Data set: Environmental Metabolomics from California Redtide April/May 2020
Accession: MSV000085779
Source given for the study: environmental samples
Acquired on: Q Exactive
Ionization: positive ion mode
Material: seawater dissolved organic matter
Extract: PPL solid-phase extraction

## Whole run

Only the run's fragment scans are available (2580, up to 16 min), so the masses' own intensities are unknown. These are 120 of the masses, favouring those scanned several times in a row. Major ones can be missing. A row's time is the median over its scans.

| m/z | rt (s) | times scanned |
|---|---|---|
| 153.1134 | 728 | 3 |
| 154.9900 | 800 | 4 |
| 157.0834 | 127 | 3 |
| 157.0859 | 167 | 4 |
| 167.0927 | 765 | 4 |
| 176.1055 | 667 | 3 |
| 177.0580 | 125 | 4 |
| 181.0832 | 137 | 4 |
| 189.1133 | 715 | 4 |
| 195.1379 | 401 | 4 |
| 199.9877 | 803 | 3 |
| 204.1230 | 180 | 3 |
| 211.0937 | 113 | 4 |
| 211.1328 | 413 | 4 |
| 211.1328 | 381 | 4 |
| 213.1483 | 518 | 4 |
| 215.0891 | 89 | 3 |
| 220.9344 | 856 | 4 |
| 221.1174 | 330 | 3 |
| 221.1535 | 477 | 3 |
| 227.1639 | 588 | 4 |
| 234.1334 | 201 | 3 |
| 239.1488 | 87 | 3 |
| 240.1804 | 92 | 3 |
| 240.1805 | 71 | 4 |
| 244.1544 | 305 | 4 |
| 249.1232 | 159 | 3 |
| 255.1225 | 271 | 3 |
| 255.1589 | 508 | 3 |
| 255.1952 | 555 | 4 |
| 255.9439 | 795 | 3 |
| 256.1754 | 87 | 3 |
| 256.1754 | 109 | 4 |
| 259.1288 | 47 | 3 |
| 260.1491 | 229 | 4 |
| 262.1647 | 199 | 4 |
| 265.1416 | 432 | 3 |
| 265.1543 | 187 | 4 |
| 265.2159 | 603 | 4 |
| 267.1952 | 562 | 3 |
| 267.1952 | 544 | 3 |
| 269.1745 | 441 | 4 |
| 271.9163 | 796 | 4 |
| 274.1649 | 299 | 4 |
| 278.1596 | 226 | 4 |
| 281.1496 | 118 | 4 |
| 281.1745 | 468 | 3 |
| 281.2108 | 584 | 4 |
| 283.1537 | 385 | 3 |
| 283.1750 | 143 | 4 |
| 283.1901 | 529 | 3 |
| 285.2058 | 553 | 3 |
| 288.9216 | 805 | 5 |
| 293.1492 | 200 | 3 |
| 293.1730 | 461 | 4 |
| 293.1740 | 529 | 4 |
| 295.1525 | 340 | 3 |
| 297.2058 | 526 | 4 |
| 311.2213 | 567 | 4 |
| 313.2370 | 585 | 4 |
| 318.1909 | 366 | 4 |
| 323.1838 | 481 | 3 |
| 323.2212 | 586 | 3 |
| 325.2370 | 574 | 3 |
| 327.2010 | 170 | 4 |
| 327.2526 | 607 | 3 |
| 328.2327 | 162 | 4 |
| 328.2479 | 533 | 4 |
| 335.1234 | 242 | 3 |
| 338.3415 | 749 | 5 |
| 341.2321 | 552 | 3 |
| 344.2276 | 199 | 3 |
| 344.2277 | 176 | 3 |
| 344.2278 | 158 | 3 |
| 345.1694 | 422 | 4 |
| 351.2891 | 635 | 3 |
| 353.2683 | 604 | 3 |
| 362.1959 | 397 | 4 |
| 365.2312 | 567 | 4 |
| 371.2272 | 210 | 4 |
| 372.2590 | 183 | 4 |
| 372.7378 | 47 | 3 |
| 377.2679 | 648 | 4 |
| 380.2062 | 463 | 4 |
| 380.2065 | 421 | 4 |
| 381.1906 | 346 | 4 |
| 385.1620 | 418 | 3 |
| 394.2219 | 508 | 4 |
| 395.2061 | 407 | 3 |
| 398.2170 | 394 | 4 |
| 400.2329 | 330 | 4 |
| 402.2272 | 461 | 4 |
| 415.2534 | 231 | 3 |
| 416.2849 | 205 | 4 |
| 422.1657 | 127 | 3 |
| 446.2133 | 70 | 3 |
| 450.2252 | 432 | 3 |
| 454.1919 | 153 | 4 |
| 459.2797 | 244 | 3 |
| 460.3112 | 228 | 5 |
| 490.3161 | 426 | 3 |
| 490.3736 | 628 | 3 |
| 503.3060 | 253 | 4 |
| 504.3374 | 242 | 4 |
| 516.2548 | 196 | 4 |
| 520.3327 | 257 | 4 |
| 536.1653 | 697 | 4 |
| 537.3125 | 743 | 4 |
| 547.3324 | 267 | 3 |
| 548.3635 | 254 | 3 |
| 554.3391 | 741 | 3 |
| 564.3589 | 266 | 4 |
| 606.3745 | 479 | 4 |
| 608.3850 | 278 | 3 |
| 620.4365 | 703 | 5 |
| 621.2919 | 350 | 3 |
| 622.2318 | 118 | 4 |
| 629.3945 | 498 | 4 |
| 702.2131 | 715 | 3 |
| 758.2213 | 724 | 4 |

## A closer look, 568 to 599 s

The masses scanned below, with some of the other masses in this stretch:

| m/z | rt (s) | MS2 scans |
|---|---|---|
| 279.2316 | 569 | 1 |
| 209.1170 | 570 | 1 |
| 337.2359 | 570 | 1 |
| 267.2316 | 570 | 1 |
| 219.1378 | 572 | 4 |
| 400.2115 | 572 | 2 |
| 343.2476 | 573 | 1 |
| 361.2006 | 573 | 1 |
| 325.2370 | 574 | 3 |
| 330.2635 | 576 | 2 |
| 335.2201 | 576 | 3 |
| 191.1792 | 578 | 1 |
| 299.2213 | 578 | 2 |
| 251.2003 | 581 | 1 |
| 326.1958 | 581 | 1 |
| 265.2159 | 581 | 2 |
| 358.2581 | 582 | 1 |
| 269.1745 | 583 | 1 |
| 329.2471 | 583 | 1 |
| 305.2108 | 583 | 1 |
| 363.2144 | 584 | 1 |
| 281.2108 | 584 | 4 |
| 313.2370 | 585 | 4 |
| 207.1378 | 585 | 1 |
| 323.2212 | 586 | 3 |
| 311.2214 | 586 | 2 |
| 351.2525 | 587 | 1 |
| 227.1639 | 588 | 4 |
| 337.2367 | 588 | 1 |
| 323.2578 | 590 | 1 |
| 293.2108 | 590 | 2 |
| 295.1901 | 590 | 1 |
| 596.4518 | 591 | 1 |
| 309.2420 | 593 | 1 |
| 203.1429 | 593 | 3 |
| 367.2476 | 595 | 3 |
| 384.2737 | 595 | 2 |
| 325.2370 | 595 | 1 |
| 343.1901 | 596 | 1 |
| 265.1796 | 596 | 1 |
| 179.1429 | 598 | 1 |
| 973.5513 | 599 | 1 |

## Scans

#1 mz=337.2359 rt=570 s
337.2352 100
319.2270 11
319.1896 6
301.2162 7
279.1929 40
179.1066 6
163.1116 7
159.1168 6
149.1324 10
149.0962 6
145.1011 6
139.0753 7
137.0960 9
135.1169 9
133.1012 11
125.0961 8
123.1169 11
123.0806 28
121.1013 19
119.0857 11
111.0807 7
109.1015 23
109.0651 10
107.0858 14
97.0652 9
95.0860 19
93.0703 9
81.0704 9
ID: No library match. No formula scored well. Mass differences fit H2O to 319.2270, 2 H2O to 301.2162. Low-mass fragments fit 159.1168 C12H15+, 149.1324 C11H17+, 149.0962 C10H13O+, 125.0961 C8H13O+, 123.1169 C9H15+, 119.0857 C9H11+, 111.0807 C7H11O+, 109.1015 C8H13+, 109.0651 C7H9O+, 107.0858 C8H11+, 97.0652 C6H9O+, 95.0860 C7H11+, 93.0703 C7H9+, 81.0704 C6H9+.

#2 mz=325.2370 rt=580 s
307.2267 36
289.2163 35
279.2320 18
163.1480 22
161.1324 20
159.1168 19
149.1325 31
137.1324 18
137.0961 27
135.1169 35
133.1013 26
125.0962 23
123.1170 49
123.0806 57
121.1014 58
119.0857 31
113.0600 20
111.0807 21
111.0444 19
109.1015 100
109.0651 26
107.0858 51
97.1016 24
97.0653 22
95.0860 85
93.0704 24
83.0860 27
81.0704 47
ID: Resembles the [M+H-H2O]+ spectrum of 5-hydroxyculmorin (CC1(C)C(O)CCC2(C)C3C(O)CC2(C)C(O)C31, m/z 237.1849); the precursor differs by +C4H8O2. Ion formula C19H33O4+. The formula is firmer than the structure.
Fragment ions: 81.0704 C6H9+ | 83.0860 C6H11+ | 93.0704 C7H9+ | 95.0860 C7H11+ | 97.0653 C6H9O+ | 97.1016 C7H13+ | 107.0858 C8H11+ | 109.0651 C7H9O+ | 109.1015 C8H13+ | 111.0807 C7H11O+ | 119.0857 C9H11+ | 123.1170 C9H15+ | 125.0962 C8H13O+ | 137.1324 C10H17+ | 149.1325 C11H17+ | 159.1168 C12H15+ | 161.1324 C12H17+ | 279.2320 C18H31O2+ loss of CH2O2 | 289.2163 C19H29O2+ loss of 2 H2O | 307.2267 C19H31O3+ loss of H2O

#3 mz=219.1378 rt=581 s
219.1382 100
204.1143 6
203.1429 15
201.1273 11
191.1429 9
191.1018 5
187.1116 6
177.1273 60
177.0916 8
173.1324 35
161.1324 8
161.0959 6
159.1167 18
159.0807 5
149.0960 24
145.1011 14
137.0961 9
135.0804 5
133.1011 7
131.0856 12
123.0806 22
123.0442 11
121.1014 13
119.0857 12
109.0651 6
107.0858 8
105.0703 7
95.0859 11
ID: The ion is C14H19O2+.
Fragment ions: 95.0859 C7H11+ | 105.0703 C8H9+ | 107.0858 C8H11+ | 109.0651 C7H9O+ | 119.0857 C9H11+ | 123.0442 C7H7O2+ loss of C7H12 | 131.0856 C10H11+ loss of C4H8O2 | 149.0960 C10H13O+ loss of C4H6O | 159.0807 C11H11O+ loss of C3H8O | 159.1167 C12H15+ loss of C2H4O2 | 161.0959 C11H13O+ loss of C3H6O | 161.1324 C12H17+ loss of C2H2O2 | 173.1324 C13H17+ loss of CH2O2 | 177.0916 C11H13O2+ loss of C3H6 | 177.1273 C12H17O+ loss of C2H2O | 187.1116 C13H15O+ loss of CH4O | 191.1429 C13H19O+ loss of CO | 201.1273 C14H17O+ loss of H2O | 219.1382 precursor

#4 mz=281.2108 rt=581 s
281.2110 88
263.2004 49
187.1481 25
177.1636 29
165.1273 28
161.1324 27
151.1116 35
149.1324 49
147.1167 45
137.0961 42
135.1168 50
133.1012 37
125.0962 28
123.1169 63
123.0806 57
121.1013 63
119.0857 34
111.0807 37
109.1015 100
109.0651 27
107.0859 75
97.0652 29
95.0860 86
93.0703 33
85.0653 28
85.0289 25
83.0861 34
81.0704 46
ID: The ion is C17H29O3+.
Fragment ions: 81.0704 C6H9+ | 83.0861 C6H11+ | 85.0289 C4H5O2+ | 85.0653 C5H9O+ | 93.0703 C7H9+ | 95.0860 C7H11+ | 97.0652 C6H9O+ | 107.0859 C8H11+ | 109.0651 C7H9O+ | 109.1015 C8H13+ | 111.0807 C7H11O+ | 119.0857 C9H11+ | 123.1169 C9H15+ | 125.0962 C8H13O+ | 147.1167 C11H15+ | 149.1324 C11H17+ | 151.1116 C10H15O+ | 161.1324 C12H17+ | 165.1273 C11H17O+ | 177.1636 C13H21+ | 187.1481 C14H19+ | 263.2004 C17H27O2+ loss of H2O | 281.2110 precursor

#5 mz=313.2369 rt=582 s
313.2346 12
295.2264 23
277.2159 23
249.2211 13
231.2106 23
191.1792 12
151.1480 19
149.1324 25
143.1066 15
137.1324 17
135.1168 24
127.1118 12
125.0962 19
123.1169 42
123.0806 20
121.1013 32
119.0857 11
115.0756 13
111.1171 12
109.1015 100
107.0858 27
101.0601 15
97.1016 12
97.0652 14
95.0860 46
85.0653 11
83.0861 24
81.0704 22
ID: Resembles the [M+H]+ spectrum of Nephrosteranic acid (CCCCCCCCCCCC1OC(=O)C(C)C1C(=O)O, m/z 299.2217); the precursor differs by +CH2. That gives C18H32O4 ([M+H]+). The scaffold is a hypothesis.
Fragment ions: 81.0704 C6H9+ | 83.0861 C6H11+ | 95.0860 C7H11+ | 97.0652 C6H9O+ | 97.1016 C7H13+ | 107.0858 C8H11+ | 109.1015 C8H13+ | 111.1171 C8H15+ | 119.0857 C9H11+ | 123.1169 C9H15+ | 125.0962 C8H13O+ | 137.1324 C10H17+ | 149.1324 C11H17+ | 151.1480 C11H19+ | 191.1792 C14H23+ | 231.2106 C17H27+ | 249.2211 C17H29O+ loss of CH2O2 + H2O | 313.2346 precursor

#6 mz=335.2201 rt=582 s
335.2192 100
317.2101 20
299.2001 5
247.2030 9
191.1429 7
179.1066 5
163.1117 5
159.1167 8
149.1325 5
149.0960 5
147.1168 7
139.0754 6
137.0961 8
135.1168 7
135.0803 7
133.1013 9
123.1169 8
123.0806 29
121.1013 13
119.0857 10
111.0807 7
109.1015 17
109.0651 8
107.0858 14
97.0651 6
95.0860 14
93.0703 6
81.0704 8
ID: The ion is C18H32NaO4+. This ion alone may not settle the call.
Fragment ions: 81.0704 C6H9+ | 93.0703 C7H9+ | 95.0860 C7H11+ | 97.0651 C6H9O+ | 107.0858 C8H11+ | 109.0651 C7H9O+ | 109.1015 C8H13+ | 111.0807 C7H11O+ | 119.0857 C9H11+ | 123.1169 C9H15+ | 139.0754 C8H11O2+ | 147.1168 C11H15+ | 149.0960 C10H13O+ | 149.1325 C11H17+ | 159.1167 C12H15+ | 163.1117 C11H15O+ | 179.1066 C11H15O2+ | 191.1429 C13H19O+ | 247.2030 C15H28NaO+ loss of C3H4O3 | 317.2101 C18H30NaO3+ loss of H2O | 335.2192 precursor

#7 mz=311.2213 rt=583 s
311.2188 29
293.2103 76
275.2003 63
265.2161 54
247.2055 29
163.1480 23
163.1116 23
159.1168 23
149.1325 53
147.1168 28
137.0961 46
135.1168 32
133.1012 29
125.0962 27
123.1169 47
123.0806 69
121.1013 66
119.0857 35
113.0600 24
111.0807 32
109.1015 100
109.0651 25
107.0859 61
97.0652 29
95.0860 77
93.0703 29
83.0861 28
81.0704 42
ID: The ion is C18H31O4+.
Fragment ions: 81.0704 C6H9+ | 83.0861 C6H11+ | 93.0703 C7H9+ | 95.0860 C7H11+ | 97.0652 C6H9O+ | 107.0859 C8H11+ | 109.0651 C7H9O+ | 109.1015 C8H13+ | 111.0807 C7H11O+ | 113.0600 C6H9O2+ | 119.0857 C9H11+ | 123.1169 C9H15+ | 125.0962 C8H13O+ | 147.1168 C11H15+ | 149.1325 C11H17+ | 159.1168 C12H15+ | 163.1116 C11H15O+ | 163.1480 C12H19+ | 247.2055 C17H27O+ loss of CH2O2 + H2O | 265.2161 C17H29O2+ loss of CH2O2 | 275.2003 C18H27O2+ loss of 2 H2O | 311.2188 precursor

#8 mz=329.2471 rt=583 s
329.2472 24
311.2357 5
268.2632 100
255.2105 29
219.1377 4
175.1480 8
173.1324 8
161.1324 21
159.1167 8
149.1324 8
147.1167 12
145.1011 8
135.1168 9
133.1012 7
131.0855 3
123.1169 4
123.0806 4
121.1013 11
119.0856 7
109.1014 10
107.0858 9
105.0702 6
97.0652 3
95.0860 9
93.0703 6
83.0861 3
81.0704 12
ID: The ion is C22H33O2+.

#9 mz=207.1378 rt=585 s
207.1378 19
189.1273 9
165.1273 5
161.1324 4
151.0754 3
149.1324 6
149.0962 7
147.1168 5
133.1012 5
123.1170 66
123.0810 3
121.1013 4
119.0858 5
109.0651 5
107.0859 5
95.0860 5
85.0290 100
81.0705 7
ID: The ion is C13H19O2+. May be an in-source fragment.
Fragment ions: 81.0705 C6H9+ | 85.0290 C4H5O2+ | 95.0860 C7H11+ | 107.0859 C8H11+ | 109.0651 C7H9O+ loss of C6H10O | 119.0858 C9H11+ loss of C4H8O2 | 123.1170 C9H15+ loss of C4H4O2 | 147.1168 C11H15+ loss of C2H4O2 | 149.0962 C10H13O+ loss of C3H6O | 149.1324 C11H17+ loss of C2H2O2 | 165.1273 C11H17O+ loss of C2H2O | 189.1273 C13H17O+ loss of H2O | 207.1378 precursor

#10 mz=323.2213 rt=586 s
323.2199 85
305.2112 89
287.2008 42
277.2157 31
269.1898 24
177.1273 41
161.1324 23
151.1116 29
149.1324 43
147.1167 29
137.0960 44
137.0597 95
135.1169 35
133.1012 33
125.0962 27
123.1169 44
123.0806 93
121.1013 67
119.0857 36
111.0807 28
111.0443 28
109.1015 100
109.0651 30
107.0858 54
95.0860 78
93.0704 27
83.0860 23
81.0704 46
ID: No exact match. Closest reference: FA 18:2;O3 ([M+H-2H2O]+ 293.2111), shifted by +30.0106 (+CH2O). That gives C19H31O4+. Treat the relationship as a lead only.
Fragment ions: 81.0704 C6H9+ | 83.0860 C6H11+ | 93.0704 C7H9+ | 95.0860 C7H11+ | 107.0858 C8H11+ | 109.0651 C7H9O+ | 109.1015 C8H13+ | 111.0807 C7H11O+ | 119.0857 C9H11+ | 123.1169 C9H15+ | 125.0962 C8H13O+ | 137.0597 C8H9O2+ | 147.1167 C11H15+ | 149.1324 C11H17+ | 151.1116 C10H15O+ | 161.1324 C12H17+ | 177.1273 C12H17O+ | 269.1898 C19H25O+ loss of 3 H2O | 287.2008 C19H27O2+ loss of 2 H2O | 305.2112 C19H29O3+ loss of H2O | 323.2199 precursor

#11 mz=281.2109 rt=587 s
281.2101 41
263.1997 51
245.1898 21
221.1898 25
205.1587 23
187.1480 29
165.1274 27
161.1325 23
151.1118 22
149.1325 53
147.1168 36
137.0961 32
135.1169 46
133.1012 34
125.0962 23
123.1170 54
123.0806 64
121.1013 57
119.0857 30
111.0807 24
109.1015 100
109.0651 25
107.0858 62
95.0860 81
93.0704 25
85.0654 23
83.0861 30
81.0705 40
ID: The ion is C17H29O3+.
Fragment ions: 81.0705 C6H9+ | 83.0861 C6H11+ | 85.0654 C5H9O+ | 93.0704 C7H9+ | 95.0860 C7H11+ | 107.0858 C8H11+ | 109.0651 C7H9O+ | 109.1015 C8H13+ | 111.0807 C7H11O+ | 119.0857 C9H11+ | 123.1170 C9H15+ | 125.0962 C8H13O+ | 147.1168 C11H15+ | 149.1325 C11H17+ | 151.1118 C10H15O+ | 161.1325 C12H17+ | 165.1274 C11H17O+ | 187.1480 C14H19+ | 205.1587 C14H21O+ loss of C3H8O2 | 221.1898 C15H25O+ loss of C2H4O2 | 245.1898 C17H25O+ loss of 2 H2O | 281.2101 precursor

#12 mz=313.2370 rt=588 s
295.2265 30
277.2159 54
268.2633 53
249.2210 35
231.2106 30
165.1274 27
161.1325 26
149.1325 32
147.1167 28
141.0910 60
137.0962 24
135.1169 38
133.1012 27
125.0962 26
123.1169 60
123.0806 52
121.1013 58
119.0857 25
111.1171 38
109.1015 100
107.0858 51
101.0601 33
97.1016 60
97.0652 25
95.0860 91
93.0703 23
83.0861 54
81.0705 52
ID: Level 3: related to FA 18:2, with +O2 (+31.9898 Da). Ion C18H33O4+, neutral C18H32O4. Treat the relationship as a lead only.
Fragment ions: 81.0705 C6H9+ | 83.0861 C6H11+ | 93.0703 C7H9+ | 95.0860 C7H11+ | 97.0652 C6H9O+ | 97.1016 C7H13+ | 101.0601 C5H9O2+ | 107.0858 C8H11+ | 109.1015 C8H13+ | 111.1171 C8H15+ | 119.0857 C9H11+ | 123.1169 C9H15+ | 125.0962 C8H13O+ | 141.0910 C8H13O2+ | 147.1167 C11H15+ | 149.1325 C11H17+ | 161.1325 C12H17+ | 165.1274 C11H17O+ | 277.2159 C18H29O2+ loss of 2 H2O | 295.2265 C18H31O3+ loss of H2O

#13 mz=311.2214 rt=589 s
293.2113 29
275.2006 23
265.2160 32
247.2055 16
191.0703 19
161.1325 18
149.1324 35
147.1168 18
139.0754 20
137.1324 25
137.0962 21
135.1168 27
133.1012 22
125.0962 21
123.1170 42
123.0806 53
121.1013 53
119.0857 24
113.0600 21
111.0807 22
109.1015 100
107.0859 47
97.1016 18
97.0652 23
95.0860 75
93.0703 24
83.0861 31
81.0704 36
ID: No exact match. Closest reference: FA 17:2;O ([M+H-H2O]+ 265.2162), shifted by +46.0055 (+CH2O2). Ion formula C18H31O4+. The formula is firmer than the structure.
Fragment ions: 81.0704 C6H9+ | 83.0861 C6H11+ | 93.0703 C7H9+ | 95.0860 C7H11+ | 97.0652 C6H9O+ | 97.1016 C7H13+ | 107.0859 C8H11+ | 109.1015 C8H13+ | 111.0807 C7H11O+ | 119.0857 C9H11+ | 123.1170 C9H15+ | 137.1324 C10H17+ | 139.0754 C8H11O2+ | 147.1168 C11H15+ | 149.1324 C11H17+ | 247.2055 C17H27O+ loss of CH2O2 + H2O | 265.2160 C17H29O2+ loss of CH2O2 | 275.2006 C18H27O2+ loss of 2 H2O | 293.2113 C18H29O3+ loss of H2O

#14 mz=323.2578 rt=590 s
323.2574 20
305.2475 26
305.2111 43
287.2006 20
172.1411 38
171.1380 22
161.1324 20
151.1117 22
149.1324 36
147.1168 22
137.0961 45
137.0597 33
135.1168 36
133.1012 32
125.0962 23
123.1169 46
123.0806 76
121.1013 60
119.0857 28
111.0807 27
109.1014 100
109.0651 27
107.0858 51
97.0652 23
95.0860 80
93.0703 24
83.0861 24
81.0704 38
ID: The ion is C20H35O3+.
Fragment ions: 81.0704 C6H9+ | 83.0861 C6H11+ | 93.0703 C7H9+ | 95.0860 C7H11+ | 97.0652 C6H9O+ | 107.0858 C8H11+ | 109.0651 C7H9O+ | 109.1014 C8H13+ | 111.0807 C7H11O+ | 119.0857 C9H11+ | 123.1169 C9H15+ | 125.0962 C8H13O+ | 137.0597 C8H9O2+ | 147.1168 C11H15+ | 149.1324 C11H17+ | 151.1117 C10H15O+ | 161.1324 C12H17+ | 171.1380 C10H19O2+ | 305.2475 C20H33O2+ loss of H2O | 323.2574 precursor

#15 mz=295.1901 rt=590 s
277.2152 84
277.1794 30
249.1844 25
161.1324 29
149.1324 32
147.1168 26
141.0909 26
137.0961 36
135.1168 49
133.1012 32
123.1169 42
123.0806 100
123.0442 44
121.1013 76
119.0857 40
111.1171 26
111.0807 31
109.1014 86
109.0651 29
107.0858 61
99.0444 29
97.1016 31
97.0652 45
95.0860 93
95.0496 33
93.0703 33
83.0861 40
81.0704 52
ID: The ion is C17H27O4+.
Fragment ions: 81.0704 C6H9+ | 83.0861 C6H11+ | 93.0703 C7H9+ | 95.0496 C6H7O+ | 95.0860 C7H11+ | 97.0652 C6H9O+ | 97.1016 C7H13+ | 99.0444 C5H7O2+ | 107.0858 C8H11+ | 109.0651 C7H9O+ | 109.1014 C8H13+ | 111.0807 C7H11O+ | 111.1171 C8H15+ | 119.0857 C9H11+ | 123.0442 C7H7O2+ | 123.1169 C9H15+ | 141.0909 C8H13O2+ | 147.1168 C11H15+ | 149.1324 C11H17+ | 161.1324 C12H17+

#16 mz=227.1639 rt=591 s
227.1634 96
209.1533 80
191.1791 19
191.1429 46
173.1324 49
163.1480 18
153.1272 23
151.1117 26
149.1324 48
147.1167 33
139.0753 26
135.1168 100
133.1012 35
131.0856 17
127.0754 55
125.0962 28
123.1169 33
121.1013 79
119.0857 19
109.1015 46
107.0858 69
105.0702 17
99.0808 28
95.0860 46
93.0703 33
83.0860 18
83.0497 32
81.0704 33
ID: The ion is C13H23O3+.
Fragment ions: 81.0704 C6H9+ | 83.0497 C5H7O+ | 83.0860 C6H11+ | 93.0703 C7H9+ | 95.0860 C7H11+ | 99.0808 C6H11O+ | 105.0702 C8H9+ | 107.0858 C8H11+ | 109.1015 C8H13+ | 119.0857 C9H11+ | 123.1169 C9H15+ | 125.0962 C8H13O+ | 127.0754 C7H11O2+ | 131.0856 C10H11+ | 139.0753 C8H11O2+ loss of C5H12O | 147.1167 C11H15+ | 149.1324 C11H17+ loss of C2H6O3 | 151.1117 C10H15O+ loss of C3H8O2 | 153.1272 C10H17O+ loss of C3H6O2 | 163.1480 C12H19+ loss of CH2O2 + H2O | 173.1324 C13H17+ loss of 3 H2O | 191.1429 C13H19O+ loss of 2 H2O | 209.1533 C13H21O2+ loss of H2O | 227.1634 precursor

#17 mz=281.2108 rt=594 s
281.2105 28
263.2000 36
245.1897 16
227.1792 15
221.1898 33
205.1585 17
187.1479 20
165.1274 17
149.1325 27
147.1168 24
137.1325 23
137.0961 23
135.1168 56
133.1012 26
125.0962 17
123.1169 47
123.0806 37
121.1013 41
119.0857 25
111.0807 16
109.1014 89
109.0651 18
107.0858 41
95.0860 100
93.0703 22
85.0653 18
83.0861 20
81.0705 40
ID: The ion is C17H29O3+.
Fragment ions: 81.0705 C6H9+ | 83.0861 C6H11+ | 85.0653 C5H9O+ | 93.0703 C7H9+ | 95.0860 C7H11+ | 107.0858 C8H11+ | 109.0651 C7H9O+ | 109.1014 C8H13+ | 111.0807 C7H11O+ | 119.0857 C9H11+ | 123.1169 C9H15+ | 125.0962 C8H13O+ | 137.1325 C10H17+ | 147.1168 C11H15+ | 149.1325 C11H17+ | 165.1274 C11H17O+ | 187.1479 C14H19+ | 205.1585 C14H21O+ loss of C3H8O2 | 221.1898 C15H25O+ loss of C2H4O2 | 227.1792 C17H23+ loss of 3 H2O | 245.1897 C17H25O+ loss of 2 H2O | 281.2105 precursor

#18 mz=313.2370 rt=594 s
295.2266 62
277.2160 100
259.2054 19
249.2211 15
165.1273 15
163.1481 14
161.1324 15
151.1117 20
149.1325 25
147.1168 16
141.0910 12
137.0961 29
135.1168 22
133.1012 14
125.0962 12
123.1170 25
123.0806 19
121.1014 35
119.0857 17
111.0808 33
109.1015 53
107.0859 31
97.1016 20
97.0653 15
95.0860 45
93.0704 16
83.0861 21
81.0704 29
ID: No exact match. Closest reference: FA 18:2;O3 ([M+H-H2O]+ 311.2217), shifted by +2.0157 (+H2). That gives C18H33O4+. Most simply two more hydrogens (a reduced form), position undetermined. Treat the relationship as a lead only.
Fragment ions: 81.0704 C6H9+ | 83.0861 C6H11+ | 93.0704 C7H9+ | 95.0860 C7H11+ | 97.0653 C6H9O+ | 97.1016 C7H13+ | 107.0859 C8H11+ | 109.1015 C8H13+ | 111.0808 C7H11O+ | 119.0857 C9H11+ | 123.1170 C9H15+ | 125.0962 C8H13O+ | 147.1168 C11H15+ | 149.1325 C11H17+ | 151.1117 C10H15O+ | 161.1324 C12H17+ | 163.1481 C12H19+ | 165.1273 C11H17O+ | 259.2054 C18H27O+ loss of 3 H2O | 277.2160 C18H29O2+ loss of 2 H2O | 295.2266 C18H31O3+ loss of H2O

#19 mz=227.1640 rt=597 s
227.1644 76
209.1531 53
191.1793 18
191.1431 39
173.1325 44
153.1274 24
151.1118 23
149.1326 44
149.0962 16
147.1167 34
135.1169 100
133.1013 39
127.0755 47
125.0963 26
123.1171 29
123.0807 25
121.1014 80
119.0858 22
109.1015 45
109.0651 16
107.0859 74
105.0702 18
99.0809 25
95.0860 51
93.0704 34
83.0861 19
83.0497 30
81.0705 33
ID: The ion is C13H23O3+.
Fragment ions: 81.0705 C6H9+ | 83.0497 C5H7O+ | 83.0861 C6H11+ | 93.0704 C7H9+ | 95.0860 C7H11+ | 99.0809 C6H11O+ | 105.0702 C8H9+ | 107.0859 C8H11+ | 109.0651 C7H9O+ | 109.1015 C8H13+ | 119.0858 C9H11+ | 123.1171 C9H15+ | 125.0963 C8H13O+ | 127.0755 C7H11O2+ | 147.1167 C11H15+ | 149.0962 C10H13O+ | 149.1326 C11H17+ loss of C2H6O3 | 151.1118 C10H15O+ loss of C3H8O2 | 153.1274 C10H17O+ loss of C3H6O2 | 173.1325 C13H17+ loss of 3 H2O | 191.1431 C13H19O+ loss of 2 H2O | 227.1644 precursor

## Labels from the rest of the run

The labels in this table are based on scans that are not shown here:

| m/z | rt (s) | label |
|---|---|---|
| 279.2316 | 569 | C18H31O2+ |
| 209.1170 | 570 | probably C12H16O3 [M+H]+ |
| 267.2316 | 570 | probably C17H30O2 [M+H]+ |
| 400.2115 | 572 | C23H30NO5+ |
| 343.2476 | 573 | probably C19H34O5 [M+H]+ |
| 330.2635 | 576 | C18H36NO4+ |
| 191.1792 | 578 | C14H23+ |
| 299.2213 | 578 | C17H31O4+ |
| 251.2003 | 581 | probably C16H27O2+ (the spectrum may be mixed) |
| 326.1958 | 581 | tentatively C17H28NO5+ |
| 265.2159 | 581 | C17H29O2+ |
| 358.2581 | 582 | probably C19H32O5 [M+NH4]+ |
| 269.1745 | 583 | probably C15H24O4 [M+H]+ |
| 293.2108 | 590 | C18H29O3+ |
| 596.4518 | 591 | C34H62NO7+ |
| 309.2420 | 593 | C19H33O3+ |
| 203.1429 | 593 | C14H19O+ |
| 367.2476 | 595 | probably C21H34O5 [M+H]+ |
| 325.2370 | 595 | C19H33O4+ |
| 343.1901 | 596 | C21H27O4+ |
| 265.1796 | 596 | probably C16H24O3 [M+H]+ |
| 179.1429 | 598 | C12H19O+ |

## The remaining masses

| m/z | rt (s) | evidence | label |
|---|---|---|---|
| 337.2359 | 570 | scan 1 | unlabelled |
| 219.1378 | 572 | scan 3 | C14H19O2+ |
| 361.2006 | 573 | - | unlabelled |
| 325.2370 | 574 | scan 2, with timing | probably [M+H-H2O]+ of the molecule that gives 343.2476 (C19H34O5) |
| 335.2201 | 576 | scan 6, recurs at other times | probably C18H32NaO4+ (perhaps background, or a peak's tail) |
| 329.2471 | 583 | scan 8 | probably C22H33O2+ |
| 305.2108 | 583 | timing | probably [M+H-2H2O]+ of the molecule that gives 358.2581 (C19H32O5) |
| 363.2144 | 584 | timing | probably [M+Na]+ of the molecule that gives 358.2581 (C19H32O5) |
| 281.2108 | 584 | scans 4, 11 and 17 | C17H29O3+ |
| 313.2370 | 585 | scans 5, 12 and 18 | probably C18H32O4 [M+H]+ |
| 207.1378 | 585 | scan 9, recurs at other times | C13H19O2+ (perhaps background, or a peak's tail) |
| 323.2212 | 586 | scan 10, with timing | probably [M+H-H2O]+ of the molecule that gives 358.2581 (C19H32O5) |
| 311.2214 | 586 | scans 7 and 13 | C18H31O4+ |
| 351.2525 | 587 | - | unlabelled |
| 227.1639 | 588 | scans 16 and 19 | C13H23O3+ |
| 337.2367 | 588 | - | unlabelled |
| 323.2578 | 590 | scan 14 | C20H35O3+ |
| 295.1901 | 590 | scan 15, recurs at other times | C17H27O4+ (perhaps background, or a peak's tail) |
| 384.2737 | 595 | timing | probably [M+NH4]+ of the molecule that gives 367.2476 (C21H34O5) |
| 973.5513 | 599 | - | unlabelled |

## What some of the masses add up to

- At 573 s, 2 masses probably come from one molecule, C19H34O5: 343.2476 [M+H]+ and 325.2370 [M+H-H2O]+.
- At 582 s, 4 masses probably come from one molecule, C19H32O5: 358.2581 [M+NH4]+, 363.2144 [M+Na]+, 323.2212 [M+H-H2O]+ and 305.2108 [M+H-2H2O]+.
- At 595 s, 2 masses probably come from one molecule, C21H34O5: 367.2476 [M+H]+ and 384.2737 [M+NH4]+.